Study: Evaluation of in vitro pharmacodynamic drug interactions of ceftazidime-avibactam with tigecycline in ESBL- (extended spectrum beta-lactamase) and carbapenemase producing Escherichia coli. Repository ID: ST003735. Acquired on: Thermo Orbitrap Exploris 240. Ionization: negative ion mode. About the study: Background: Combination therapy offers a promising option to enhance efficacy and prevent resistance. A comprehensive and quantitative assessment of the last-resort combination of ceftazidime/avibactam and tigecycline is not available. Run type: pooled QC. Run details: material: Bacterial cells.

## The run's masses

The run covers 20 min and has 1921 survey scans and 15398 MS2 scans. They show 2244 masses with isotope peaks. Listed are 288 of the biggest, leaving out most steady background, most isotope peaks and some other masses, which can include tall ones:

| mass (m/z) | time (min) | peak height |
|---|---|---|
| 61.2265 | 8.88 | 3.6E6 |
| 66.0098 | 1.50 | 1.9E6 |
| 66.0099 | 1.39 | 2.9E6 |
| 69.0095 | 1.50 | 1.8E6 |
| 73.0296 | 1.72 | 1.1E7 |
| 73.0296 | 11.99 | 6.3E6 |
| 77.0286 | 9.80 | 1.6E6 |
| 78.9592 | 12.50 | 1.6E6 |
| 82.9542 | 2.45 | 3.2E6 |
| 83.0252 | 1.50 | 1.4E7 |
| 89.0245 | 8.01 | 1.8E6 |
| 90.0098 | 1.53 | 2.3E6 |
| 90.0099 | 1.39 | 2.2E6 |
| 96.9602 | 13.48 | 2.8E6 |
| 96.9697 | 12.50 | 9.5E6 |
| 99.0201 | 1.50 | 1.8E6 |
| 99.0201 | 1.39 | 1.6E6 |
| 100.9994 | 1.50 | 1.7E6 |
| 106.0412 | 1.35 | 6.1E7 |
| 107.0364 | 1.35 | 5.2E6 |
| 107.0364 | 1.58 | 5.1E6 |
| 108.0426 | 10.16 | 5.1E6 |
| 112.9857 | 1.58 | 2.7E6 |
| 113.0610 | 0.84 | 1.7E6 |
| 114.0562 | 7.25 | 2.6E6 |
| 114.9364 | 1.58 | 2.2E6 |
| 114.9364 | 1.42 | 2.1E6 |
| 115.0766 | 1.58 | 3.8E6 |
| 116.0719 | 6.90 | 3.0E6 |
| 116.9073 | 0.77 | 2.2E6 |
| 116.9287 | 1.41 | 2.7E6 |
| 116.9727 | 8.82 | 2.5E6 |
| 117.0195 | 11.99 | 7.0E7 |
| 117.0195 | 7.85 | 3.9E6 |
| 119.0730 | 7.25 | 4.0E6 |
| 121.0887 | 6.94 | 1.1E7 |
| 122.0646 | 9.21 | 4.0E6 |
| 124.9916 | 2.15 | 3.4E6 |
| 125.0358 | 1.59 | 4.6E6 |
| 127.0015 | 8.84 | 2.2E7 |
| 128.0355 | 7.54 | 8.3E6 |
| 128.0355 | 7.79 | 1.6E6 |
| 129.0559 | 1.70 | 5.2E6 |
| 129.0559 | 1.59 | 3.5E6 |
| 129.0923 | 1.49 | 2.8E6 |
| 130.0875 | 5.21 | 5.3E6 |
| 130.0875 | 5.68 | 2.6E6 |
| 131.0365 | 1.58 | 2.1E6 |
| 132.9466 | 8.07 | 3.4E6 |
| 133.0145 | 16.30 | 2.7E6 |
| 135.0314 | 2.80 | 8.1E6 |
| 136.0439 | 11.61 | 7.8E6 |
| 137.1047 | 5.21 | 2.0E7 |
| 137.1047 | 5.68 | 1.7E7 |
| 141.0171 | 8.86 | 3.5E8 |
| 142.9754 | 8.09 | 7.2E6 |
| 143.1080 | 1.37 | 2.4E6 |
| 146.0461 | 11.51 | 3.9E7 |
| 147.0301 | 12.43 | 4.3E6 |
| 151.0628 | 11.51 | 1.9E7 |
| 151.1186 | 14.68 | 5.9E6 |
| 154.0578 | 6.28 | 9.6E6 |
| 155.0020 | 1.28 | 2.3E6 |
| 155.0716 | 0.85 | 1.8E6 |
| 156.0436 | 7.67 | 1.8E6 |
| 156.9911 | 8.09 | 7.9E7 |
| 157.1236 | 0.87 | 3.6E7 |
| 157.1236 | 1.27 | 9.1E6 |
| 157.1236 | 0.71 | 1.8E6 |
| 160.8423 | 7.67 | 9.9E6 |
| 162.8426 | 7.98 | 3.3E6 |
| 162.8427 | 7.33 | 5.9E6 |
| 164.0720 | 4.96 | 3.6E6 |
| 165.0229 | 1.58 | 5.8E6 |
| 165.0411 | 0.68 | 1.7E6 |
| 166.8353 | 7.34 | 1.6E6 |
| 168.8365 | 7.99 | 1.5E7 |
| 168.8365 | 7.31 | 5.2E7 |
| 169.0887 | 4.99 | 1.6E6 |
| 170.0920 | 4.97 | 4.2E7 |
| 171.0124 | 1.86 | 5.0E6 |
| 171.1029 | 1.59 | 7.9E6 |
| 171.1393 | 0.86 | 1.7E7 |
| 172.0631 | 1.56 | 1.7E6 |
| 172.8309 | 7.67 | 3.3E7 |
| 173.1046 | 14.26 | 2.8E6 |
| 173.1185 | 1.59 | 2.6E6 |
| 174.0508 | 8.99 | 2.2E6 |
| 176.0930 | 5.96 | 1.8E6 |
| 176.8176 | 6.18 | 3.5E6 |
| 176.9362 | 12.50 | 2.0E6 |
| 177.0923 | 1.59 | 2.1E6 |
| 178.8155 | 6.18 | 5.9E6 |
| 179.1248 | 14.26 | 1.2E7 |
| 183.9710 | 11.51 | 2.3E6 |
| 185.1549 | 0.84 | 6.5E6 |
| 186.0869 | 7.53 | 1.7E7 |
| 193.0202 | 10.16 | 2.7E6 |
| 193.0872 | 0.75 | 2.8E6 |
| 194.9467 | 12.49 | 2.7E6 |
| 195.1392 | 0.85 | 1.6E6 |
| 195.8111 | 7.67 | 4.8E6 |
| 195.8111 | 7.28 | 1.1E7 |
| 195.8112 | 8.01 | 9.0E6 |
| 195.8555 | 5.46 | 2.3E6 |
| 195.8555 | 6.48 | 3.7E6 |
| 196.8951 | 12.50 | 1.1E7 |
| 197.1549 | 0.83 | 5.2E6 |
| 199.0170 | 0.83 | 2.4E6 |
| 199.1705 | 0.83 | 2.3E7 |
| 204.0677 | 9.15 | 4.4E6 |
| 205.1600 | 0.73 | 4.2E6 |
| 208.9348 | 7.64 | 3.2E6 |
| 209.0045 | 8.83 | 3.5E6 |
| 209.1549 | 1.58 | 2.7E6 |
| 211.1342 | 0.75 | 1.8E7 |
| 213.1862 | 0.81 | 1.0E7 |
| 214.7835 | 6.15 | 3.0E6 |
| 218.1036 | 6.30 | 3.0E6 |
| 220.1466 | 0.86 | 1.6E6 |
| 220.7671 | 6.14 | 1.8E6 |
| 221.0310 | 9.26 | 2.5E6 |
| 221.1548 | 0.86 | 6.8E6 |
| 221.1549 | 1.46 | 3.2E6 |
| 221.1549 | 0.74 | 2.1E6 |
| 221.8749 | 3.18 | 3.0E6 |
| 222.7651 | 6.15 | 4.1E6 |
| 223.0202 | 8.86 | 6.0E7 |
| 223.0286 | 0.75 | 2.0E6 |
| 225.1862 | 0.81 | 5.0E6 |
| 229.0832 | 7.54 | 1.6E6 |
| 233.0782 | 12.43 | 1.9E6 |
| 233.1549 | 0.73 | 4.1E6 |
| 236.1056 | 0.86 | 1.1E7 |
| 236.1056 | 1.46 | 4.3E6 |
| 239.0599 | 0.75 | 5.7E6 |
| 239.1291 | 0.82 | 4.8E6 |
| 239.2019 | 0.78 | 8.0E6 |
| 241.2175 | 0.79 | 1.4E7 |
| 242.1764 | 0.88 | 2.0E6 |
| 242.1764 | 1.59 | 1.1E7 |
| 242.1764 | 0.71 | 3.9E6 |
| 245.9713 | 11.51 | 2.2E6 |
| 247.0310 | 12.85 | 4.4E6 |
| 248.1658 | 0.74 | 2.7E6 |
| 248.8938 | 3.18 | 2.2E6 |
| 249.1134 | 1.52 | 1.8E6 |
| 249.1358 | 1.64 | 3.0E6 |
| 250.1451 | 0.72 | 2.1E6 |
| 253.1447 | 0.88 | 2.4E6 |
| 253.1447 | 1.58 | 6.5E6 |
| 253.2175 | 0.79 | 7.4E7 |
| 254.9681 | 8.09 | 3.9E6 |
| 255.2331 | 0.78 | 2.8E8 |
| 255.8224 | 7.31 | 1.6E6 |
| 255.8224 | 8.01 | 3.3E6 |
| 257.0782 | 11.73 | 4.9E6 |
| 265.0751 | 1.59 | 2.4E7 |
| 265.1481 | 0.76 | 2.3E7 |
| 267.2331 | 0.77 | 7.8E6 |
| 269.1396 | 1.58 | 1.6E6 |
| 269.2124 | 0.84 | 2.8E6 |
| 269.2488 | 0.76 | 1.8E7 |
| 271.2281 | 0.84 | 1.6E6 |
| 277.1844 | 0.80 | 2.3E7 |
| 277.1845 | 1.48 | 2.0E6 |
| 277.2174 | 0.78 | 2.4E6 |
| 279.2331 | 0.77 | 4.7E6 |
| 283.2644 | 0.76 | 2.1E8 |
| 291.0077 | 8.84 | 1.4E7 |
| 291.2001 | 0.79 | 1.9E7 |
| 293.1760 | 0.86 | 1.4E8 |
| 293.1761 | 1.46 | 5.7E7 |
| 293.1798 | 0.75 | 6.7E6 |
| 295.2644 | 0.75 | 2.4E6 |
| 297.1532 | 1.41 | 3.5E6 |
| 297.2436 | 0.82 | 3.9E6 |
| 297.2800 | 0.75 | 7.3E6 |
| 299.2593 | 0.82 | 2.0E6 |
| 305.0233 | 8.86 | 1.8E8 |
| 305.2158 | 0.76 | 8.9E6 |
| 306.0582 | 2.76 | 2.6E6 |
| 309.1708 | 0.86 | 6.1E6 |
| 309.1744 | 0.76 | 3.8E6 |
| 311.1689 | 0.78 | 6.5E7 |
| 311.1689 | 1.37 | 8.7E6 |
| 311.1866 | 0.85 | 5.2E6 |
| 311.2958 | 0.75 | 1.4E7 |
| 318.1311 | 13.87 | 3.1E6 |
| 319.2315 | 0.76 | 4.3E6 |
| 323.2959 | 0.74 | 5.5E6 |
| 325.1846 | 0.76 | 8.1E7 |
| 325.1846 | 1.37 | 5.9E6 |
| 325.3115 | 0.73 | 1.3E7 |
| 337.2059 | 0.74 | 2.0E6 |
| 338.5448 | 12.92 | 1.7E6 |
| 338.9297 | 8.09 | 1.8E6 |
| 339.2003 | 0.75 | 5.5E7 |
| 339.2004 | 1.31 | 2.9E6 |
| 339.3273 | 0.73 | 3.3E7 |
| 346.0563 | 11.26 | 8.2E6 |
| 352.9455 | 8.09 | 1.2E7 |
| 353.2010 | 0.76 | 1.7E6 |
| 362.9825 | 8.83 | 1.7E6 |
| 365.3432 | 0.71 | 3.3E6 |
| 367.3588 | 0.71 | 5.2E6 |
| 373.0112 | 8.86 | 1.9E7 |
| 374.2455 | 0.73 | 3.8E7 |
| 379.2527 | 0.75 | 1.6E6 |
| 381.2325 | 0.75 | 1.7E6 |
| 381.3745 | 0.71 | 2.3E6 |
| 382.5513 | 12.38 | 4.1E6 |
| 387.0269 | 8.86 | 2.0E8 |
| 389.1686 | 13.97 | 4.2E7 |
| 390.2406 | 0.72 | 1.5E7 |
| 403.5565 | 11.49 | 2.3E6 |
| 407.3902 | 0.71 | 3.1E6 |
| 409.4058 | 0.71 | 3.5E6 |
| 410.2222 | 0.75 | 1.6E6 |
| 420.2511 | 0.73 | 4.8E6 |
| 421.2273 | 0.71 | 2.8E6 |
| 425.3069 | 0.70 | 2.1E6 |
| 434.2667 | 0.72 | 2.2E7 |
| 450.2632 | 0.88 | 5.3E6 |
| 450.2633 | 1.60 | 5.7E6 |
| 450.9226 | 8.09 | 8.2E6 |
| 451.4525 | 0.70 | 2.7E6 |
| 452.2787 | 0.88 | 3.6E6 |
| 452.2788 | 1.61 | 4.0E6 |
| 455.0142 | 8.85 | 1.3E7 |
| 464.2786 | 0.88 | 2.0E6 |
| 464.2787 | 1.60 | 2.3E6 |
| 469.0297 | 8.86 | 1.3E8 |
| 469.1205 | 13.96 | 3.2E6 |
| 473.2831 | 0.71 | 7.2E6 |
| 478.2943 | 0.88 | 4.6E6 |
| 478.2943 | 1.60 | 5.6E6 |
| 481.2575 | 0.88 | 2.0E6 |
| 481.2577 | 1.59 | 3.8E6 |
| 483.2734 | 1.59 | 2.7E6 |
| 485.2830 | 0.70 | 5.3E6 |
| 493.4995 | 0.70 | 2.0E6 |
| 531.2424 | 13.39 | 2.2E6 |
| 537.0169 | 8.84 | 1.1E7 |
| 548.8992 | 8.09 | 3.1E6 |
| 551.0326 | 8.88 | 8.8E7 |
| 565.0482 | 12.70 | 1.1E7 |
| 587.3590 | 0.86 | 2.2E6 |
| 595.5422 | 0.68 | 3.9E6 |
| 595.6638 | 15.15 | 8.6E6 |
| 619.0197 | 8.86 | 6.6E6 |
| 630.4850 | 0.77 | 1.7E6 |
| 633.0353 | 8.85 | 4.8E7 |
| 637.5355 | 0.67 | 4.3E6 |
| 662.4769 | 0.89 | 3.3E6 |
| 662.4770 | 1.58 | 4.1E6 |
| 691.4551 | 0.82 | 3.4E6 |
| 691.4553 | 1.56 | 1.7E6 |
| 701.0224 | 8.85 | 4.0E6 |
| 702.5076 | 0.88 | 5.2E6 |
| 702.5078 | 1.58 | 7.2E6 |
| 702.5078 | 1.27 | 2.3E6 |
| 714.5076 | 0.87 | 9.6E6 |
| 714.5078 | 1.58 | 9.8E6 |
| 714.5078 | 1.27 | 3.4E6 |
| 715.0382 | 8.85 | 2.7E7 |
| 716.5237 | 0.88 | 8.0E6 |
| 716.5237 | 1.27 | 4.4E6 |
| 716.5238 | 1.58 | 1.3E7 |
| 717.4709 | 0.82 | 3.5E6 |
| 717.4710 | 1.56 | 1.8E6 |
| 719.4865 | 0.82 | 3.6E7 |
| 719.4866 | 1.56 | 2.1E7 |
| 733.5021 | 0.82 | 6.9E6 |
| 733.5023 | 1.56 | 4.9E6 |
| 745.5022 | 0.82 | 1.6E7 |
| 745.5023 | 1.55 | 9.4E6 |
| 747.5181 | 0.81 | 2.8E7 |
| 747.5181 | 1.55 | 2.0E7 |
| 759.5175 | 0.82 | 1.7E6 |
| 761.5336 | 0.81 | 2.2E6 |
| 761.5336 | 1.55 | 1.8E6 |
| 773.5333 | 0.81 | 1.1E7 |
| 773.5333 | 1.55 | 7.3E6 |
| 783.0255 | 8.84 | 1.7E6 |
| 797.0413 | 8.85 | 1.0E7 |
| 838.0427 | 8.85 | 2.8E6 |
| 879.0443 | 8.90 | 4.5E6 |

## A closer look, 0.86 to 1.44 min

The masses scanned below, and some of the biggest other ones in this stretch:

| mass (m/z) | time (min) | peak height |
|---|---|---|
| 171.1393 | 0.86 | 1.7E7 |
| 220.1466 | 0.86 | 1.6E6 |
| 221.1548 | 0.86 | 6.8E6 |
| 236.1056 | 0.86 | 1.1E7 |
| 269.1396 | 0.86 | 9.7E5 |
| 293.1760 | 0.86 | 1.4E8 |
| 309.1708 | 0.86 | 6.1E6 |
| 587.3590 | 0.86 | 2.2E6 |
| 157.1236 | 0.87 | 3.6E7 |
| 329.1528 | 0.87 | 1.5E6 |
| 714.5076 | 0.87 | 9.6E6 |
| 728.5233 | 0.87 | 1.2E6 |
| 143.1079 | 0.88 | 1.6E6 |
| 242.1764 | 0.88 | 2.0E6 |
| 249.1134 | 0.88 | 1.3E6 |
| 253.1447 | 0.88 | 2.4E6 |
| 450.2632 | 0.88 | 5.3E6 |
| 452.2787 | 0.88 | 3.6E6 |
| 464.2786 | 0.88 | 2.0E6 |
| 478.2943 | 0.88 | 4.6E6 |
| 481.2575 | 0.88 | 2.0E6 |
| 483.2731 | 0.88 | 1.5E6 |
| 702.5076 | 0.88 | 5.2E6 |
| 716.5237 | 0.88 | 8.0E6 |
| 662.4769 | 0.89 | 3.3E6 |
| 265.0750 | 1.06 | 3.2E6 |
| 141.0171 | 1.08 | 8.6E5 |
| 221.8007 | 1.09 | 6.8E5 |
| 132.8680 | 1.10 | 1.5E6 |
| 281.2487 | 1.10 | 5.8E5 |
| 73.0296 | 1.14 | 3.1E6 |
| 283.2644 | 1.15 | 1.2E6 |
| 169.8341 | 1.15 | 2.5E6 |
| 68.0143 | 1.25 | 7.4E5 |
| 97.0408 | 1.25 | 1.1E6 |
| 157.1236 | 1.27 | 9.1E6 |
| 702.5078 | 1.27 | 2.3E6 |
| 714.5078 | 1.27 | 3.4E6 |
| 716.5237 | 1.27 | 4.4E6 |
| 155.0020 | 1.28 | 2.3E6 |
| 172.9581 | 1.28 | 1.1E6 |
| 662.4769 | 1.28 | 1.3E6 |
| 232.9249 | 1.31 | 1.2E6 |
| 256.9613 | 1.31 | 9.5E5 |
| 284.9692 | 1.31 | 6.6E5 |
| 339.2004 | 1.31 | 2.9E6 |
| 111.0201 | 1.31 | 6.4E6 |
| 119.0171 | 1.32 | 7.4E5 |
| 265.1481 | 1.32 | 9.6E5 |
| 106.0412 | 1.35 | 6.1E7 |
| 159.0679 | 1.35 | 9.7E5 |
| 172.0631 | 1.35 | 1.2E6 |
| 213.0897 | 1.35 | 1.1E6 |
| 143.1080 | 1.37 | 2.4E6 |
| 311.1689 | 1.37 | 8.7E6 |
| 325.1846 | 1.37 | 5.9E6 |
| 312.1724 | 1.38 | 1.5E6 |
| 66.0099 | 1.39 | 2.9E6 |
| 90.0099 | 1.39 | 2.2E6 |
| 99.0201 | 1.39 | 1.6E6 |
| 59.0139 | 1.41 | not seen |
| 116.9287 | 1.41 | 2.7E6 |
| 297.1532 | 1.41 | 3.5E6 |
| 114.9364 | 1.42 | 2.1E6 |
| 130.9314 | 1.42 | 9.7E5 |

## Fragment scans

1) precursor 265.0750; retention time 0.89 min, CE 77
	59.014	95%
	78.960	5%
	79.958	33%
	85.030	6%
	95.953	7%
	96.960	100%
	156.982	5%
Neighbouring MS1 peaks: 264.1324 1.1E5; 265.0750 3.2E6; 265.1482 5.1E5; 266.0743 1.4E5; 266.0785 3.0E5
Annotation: Best ion formula, uncertain: C10H17O6S-.
Peak assignments: 156.982: C2H5O6S-; 96.960: HO4S-; 85.030: C4H5O2-; 59.014: C2H3O2-

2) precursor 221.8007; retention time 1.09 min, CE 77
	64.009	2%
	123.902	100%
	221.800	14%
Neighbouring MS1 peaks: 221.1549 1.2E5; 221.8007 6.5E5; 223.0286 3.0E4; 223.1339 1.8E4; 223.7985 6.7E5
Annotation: Likely inorganic or metal-containing ion.

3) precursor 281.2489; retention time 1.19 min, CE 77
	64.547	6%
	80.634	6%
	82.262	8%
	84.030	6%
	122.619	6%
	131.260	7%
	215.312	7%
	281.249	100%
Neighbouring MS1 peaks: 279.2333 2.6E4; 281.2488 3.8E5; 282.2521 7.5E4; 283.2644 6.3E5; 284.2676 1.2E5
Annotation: Best ion formula, uncertain: C18H33O2-. A better scan would help confirm this.

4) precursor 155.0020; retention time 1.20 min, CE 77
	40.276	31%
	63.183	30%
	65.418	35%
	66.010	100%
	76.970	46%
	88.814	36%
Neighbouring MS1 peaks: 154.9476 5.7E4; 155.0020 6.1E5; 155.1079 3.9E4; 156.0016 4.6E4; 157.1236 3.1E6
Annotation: Best ion formula, uncertain: C3H7O5S-. A better scan would help confirm this. Some main peaks are unassigned, so the spectrum may be mixed.

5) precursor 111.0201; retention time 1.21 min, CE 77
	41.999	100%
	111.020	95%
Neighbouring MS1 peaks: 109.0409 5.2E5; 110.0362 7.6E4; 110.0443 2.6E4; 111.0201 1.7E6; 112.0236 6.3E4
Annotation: The ion is C4H3N2O2-. A better scan would help confirm this.
Peak assignments: 111.020: C4H3N2O2- precursor; 41.999: CNO- (loss of C3H3NO)

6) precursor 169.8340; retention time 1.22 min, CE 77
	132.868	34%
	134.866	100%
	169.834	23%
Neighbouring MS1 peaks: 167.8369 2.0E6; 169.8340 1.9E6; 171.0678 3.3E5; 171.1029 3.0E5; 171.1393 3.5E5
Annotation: Likely inorganic or metal-containing ion. A better scan would help confirm this.

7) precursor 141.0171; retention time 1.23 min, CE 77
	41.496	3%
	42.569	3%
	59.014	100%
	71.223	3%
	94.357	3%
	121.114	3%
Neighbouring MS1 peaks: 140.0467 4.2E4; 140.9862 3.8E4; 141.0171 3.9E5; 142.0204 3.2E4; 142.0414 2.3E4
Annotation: The ion is C4H6NaO4-. This ion alone may not settle the call.
Peak assignments: 59.014: C2H3O2- (loss of C2H3NaO2)

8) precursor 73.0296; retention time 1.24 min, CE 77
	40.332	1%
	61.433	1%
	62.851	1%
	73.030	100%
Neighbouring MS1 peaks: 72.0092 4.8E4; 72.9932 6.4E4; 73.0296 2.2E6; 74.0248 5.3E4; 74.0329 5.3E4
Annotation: The ion is C3H5O2-. A better scan would help confirm this.

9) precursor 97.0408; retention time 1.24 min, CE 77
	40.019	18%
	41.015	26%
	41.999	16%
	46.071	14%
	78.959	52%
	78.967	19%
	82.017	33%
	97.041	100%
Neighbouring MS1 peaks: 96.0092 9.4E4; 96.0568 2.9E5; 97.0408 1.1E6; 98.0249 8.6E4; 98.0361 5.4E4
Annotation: C4H5N2O-; most likely C4H6N2O as [M-H]-. No structure assigned.
Structure candidates for C4H6N2O [M-H]-, most likely first: 0.10 2-methyl-1H-pyrazol-3-one, Cn1[nH]ccc1=O; 0.06 1-methylimidazol-4-ol, Cn1cnc(O)c1; 0.05 3-methyl-1H-imidazol-2-one, Cn1cc[nH]c1=O; 0.79 other
Peak assignments: 97.041: C4H5N2O- precursor; 82.017: C3H2N2O-•; 41.999: CNO- (loss of C3H5N); 40.019: C2H2N- (loss of C2H3NO)

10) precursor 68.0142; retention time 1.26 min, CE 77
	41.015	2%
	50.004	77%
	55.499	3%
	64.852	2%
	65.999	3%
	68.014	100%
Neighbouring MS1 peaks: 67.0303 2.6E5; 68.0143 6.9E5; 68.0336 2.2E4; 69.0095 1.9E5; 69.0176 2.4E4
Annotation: C3H2NO-; most likely C3H3NO as [M-H]-. No structure assigned.
Structure candidates for C3H3NO [M-H]-, most likely first: 0.10 Propiolamide, C#CC(N)=O; 0.08 3-oxopropanenitrile, N#CCC=O; 0.07 2-aminocycloprop-2-en-1-one, Nc1cc1=O; 0.06 Acetyl cyanide, CC(=O)C#N; 0.69 other
Peak assignments: 68.014: C3H2NO- precursor; 50.004: C3N- (loss of H2O)

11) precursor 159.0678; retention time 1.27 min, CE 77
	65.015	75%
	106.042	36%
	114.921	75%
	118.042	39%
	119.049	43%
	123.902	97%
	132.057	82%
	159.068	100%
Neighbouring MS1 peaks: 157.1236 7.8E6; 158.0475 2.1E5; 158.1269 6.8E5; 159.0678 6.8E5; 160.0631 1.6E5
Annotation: C8H7N4-; most likely C8H8N4 as [M-H]-. No structure assigned.
Peak assignments: 159.068: C8H7N4- precursor; 132.057: C7H6N3- (loss of HCN); 119.049: C6H5N3-•; 118.042: C6H4N3- (loss of C2H3N); 106.042: C5H4N3- (loss of C3H3N); 65.015: C3HN2- (loss of C5H6N2)

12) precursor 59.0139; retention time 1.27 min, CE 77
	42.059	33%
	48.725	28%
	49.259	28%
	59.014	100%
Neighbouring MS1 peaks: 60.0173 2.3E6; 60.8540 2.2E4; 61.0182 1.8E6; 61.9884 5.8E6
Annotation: The ion is C2H3O2-. A better scan would help confirm this.

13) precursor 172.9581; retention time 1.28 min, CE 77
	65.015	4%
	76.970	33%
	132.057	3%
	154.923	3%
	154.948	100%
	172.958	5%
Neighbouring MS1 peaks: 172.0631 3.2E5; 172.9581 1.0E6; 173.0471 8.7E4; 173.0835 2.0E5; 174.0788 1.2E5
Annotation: Best ion formula, uncertain: C2H5O5S2-. A better scan would help confirm this.
Peak assignments: 172.958: C2H5O5S2- precursor; 154.948: C2H3O4S2- (loss of H2O); 76.970: CHO2S- (loss of CH4O3S)

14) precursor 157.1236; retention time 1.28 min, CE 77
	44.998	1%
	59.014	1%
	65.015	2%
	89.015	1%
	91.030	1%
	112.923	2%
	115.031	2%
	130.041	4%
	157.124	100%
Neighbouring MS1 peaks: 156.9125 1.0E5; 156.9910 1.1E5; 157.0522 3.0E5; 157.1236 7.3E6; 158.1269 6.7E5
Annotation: C9H17O2-; most likely C9H18O2 as [M-H]-. No structure assigned.

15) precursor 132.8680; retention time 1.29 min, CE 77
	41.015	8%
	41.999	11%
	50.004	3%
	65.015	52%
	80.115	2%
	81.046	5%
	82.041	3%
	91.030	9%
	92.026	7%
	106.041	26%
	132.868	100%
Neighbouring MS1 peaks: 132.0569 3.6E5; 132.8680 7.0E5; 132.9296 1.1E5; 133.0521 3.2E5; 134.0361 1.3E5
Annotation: No confident match or formula.

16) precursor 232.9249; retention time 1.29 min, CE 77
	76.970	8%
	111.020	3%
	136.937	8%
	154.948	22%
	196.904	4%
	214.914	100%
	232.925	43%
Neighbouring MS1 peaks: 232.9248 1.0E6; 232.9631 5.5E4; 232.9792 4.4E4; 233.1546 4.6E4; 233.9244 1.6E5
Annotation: Likely inorganic or metal-containing ion.

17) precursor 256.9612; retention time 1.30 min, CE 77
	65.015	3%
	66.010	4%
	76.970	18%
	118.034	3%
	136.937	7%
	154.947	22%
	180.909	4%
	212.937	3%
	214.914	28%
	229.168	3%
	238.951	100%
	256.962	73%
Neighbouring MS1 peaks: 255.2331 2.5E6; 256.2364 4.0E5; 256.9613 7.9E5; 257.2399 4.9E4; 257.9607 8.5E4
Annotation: Likely inorganic or metal-containing ion.

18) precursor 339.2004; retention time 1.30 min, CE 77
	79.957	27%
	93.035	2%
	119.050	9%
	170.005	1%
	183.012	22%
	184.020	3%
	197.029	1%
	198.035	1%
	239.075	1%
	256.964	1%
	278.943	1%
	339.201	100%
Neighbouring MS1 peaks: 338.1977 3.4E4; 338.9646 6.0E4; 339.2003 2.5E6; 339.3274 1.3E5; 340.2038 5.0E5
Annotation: Reads as calcium adduct ion (CaC13H35N2O3S-).

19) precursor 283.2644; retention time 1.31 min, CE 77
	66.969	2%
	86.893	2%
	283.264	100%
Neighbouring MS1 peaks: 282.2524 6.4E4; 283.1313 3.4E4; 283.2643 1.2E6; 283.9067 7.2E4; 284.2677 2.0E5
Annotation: The ion is C18H35O2-. A better scan would help confirm this.

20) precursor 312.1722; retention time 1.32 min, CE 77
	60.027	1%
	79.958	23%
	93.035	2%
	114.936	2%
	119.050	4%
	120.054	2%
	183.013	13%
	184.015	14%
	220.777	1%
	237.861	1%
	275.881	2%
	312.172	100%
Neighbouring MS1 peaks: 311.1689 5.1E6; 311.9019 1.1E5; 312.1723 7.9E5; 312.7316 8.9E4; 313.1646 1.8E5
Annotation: C17H27O3S-; most likely C17H28O3S as [M-H]-. No structure assigned. The selected precursor is its M+1 isotope peak.

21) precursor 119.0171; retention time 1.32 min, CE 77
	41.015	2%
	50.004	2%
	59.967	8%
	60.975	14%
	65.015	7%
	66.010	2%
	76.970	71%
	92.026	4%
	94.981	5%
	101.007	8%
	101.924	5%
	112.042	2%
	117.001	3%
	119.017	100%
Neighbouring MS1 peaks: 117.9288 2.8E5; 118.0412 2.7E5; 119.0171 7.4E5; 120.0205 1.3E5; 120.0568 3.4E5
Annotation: Neutral losses: H2O to 101.007, C3H6 to 76.970.

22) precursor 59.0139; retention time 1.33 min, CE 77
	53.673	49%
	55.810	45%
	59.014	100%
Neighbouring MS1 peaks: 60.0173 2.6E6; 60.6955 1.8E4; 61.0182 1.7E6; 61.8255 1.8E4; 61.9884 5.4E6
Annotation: The ion is C2H3O2-. A better scan would help confirm this.

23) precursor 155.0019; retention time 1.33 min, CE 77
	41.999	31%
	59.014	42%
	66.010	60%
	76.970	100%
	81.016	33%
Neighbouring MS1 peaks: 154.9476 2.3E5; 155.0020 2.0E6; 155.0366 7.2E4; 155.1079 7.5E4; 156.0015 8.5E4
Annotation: Best ion formula, uncertain: C3H7O5S-.
Peak assignments: 76.970: CHO2S- (loss of C2H6O3); 59.014: C2H3O2- (loss of CH4O3S)

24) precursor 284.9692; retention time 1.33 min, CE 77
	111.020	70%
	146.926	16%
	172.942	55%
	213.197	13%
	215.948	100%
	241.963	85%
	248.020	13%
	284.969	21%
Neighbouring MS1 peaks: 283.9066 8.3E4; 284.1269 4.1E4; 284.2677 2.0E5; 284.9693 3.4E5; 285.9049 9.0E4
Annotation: Likely inorganic or metal-containing ion.

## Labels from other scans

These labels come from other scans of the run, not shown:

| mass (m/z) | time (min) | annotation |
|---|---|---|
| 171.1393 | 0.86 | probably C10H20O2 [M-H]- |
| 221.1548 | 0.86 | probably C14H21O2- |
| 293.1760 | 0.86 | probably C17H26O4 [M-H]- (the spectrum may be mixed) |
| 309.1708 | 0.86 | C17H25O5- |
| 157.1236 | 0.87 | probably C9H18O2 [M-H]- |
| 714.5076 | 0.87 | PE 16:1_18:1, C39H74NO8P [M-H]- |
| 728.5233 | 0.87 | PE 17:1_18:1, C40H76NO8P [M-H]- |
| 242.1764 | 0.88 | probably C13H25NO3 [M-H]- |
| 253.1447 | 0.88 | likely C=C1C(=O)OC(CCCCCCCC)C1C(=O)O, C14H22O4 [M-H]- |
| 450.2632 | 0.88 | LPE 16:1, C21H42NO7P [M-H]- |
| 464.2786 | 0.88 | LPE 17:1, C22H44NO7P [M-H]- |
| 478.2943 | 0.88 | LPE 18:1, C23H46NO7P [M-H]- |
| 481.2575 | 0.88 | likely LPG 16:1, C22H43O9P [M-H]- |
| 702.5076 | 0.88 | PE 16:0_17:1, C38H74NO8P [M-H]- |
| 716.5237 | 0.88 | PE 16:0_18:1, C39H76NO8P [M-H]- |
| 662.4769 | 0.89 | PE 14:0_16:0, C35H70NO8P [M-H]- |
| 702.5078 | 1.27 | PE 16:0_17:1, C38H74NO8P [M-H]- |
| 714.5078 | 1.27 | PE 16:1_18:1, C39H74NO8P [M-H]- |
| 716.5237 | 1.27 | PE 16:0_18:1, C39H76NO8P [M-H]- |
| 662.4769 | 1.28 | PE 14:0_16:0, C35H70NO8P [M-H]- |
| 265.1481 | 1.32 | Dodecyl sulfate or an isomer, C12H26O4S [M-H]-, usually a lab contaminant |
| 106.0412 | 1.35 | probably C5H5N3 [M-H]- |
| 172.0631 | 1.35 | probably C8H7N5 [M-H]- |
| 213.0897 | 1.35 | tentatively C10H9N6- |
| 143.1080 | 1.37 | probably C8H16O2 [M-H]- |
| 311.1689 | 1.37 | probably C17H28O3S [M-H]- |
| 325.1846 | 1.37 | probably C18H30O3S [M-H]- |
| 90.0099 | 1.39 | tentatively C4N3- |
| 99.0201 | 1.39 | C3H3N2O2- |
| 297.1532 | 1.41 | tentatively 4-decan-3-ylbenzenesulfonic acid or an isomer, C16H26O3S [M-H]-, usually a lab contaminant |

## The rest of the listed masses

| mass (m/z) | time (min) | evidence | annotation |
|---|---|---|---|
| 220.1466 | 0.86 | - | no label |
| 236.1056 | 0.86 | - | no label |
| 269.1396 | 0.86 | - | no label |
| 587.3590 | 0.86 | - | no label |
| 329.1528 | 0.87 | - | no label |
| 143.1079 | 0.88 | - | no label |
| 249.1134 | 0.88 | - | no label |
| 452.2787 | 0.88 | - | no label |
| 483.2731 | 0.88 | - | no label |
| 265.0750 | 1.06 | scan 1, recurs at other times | tentatively C10H17O6S- (perhaps background, or a peak's tail) |
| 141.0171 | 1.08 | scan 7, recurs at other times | probably C4H6NaO4- (perhaps background, or a peak's tail) |
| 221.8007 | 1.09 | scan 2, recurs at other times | probably an inorganic or metal-containing ion (perhaps background, or a peak's tail) |
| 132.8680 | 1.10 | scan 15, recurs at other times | no label (perhaps background, or a peak's tail) |
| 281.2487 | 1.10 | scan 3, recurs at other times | tentatively C18H33O2- (perhaps background, or a peak's tail) |
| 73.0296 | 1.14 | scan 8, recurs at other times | probably C3H5O2- (perhaps background, or a peak's tail) |
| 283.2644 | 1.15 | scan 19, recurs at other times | probably C18H35O2- (perhaps background, or a peak's tail) |
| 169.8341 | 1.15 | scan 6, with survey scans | probably an isotope peak of 167.8369 |
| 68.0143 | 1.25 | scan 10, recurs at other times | probably C3H3NO [M-H]- (perhaps background, or a peak's tail) |
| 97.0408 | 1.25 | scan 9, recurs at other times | probably C4H6N2O [M-H]- (perhaps background, or a peak's tail) |
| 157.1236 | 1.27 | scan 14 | probably C9H18O2 [M-H]- |
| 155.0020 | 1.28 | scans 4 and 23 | tentatively C3H7O5S- (the spectrum may be mixed) |
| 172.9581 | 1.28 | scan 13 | tentatively C2H5O5S2- |
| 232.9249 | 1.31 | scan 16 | probably an inorganic or metal-containing ion |
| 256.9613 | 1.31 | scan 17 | probably an inorganic or metal-containing ion |
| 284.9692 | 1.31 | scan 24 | probably an inorganic or metal-containing ion |
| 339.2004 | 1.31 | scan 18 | probably a calcium adduct ion |
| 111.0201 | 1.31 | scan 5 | probably C4H3N2O2- |
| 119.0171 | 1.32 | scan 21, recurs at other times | no label (perhaps background, or a peak's tail) |
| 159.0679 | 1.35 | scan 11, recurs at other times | probably C8H8N4 [M-H]- (perhaps background, or a peak's tail) |
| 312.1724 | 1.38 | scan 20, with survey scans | probably an isotope peak of 311.1689 |
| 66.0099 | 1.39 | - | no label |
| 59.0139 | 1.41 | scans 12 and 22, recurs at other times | probably C2H3O2- (not in the survey scan, so doubtful) (perhaps background, or a peak's tail) |
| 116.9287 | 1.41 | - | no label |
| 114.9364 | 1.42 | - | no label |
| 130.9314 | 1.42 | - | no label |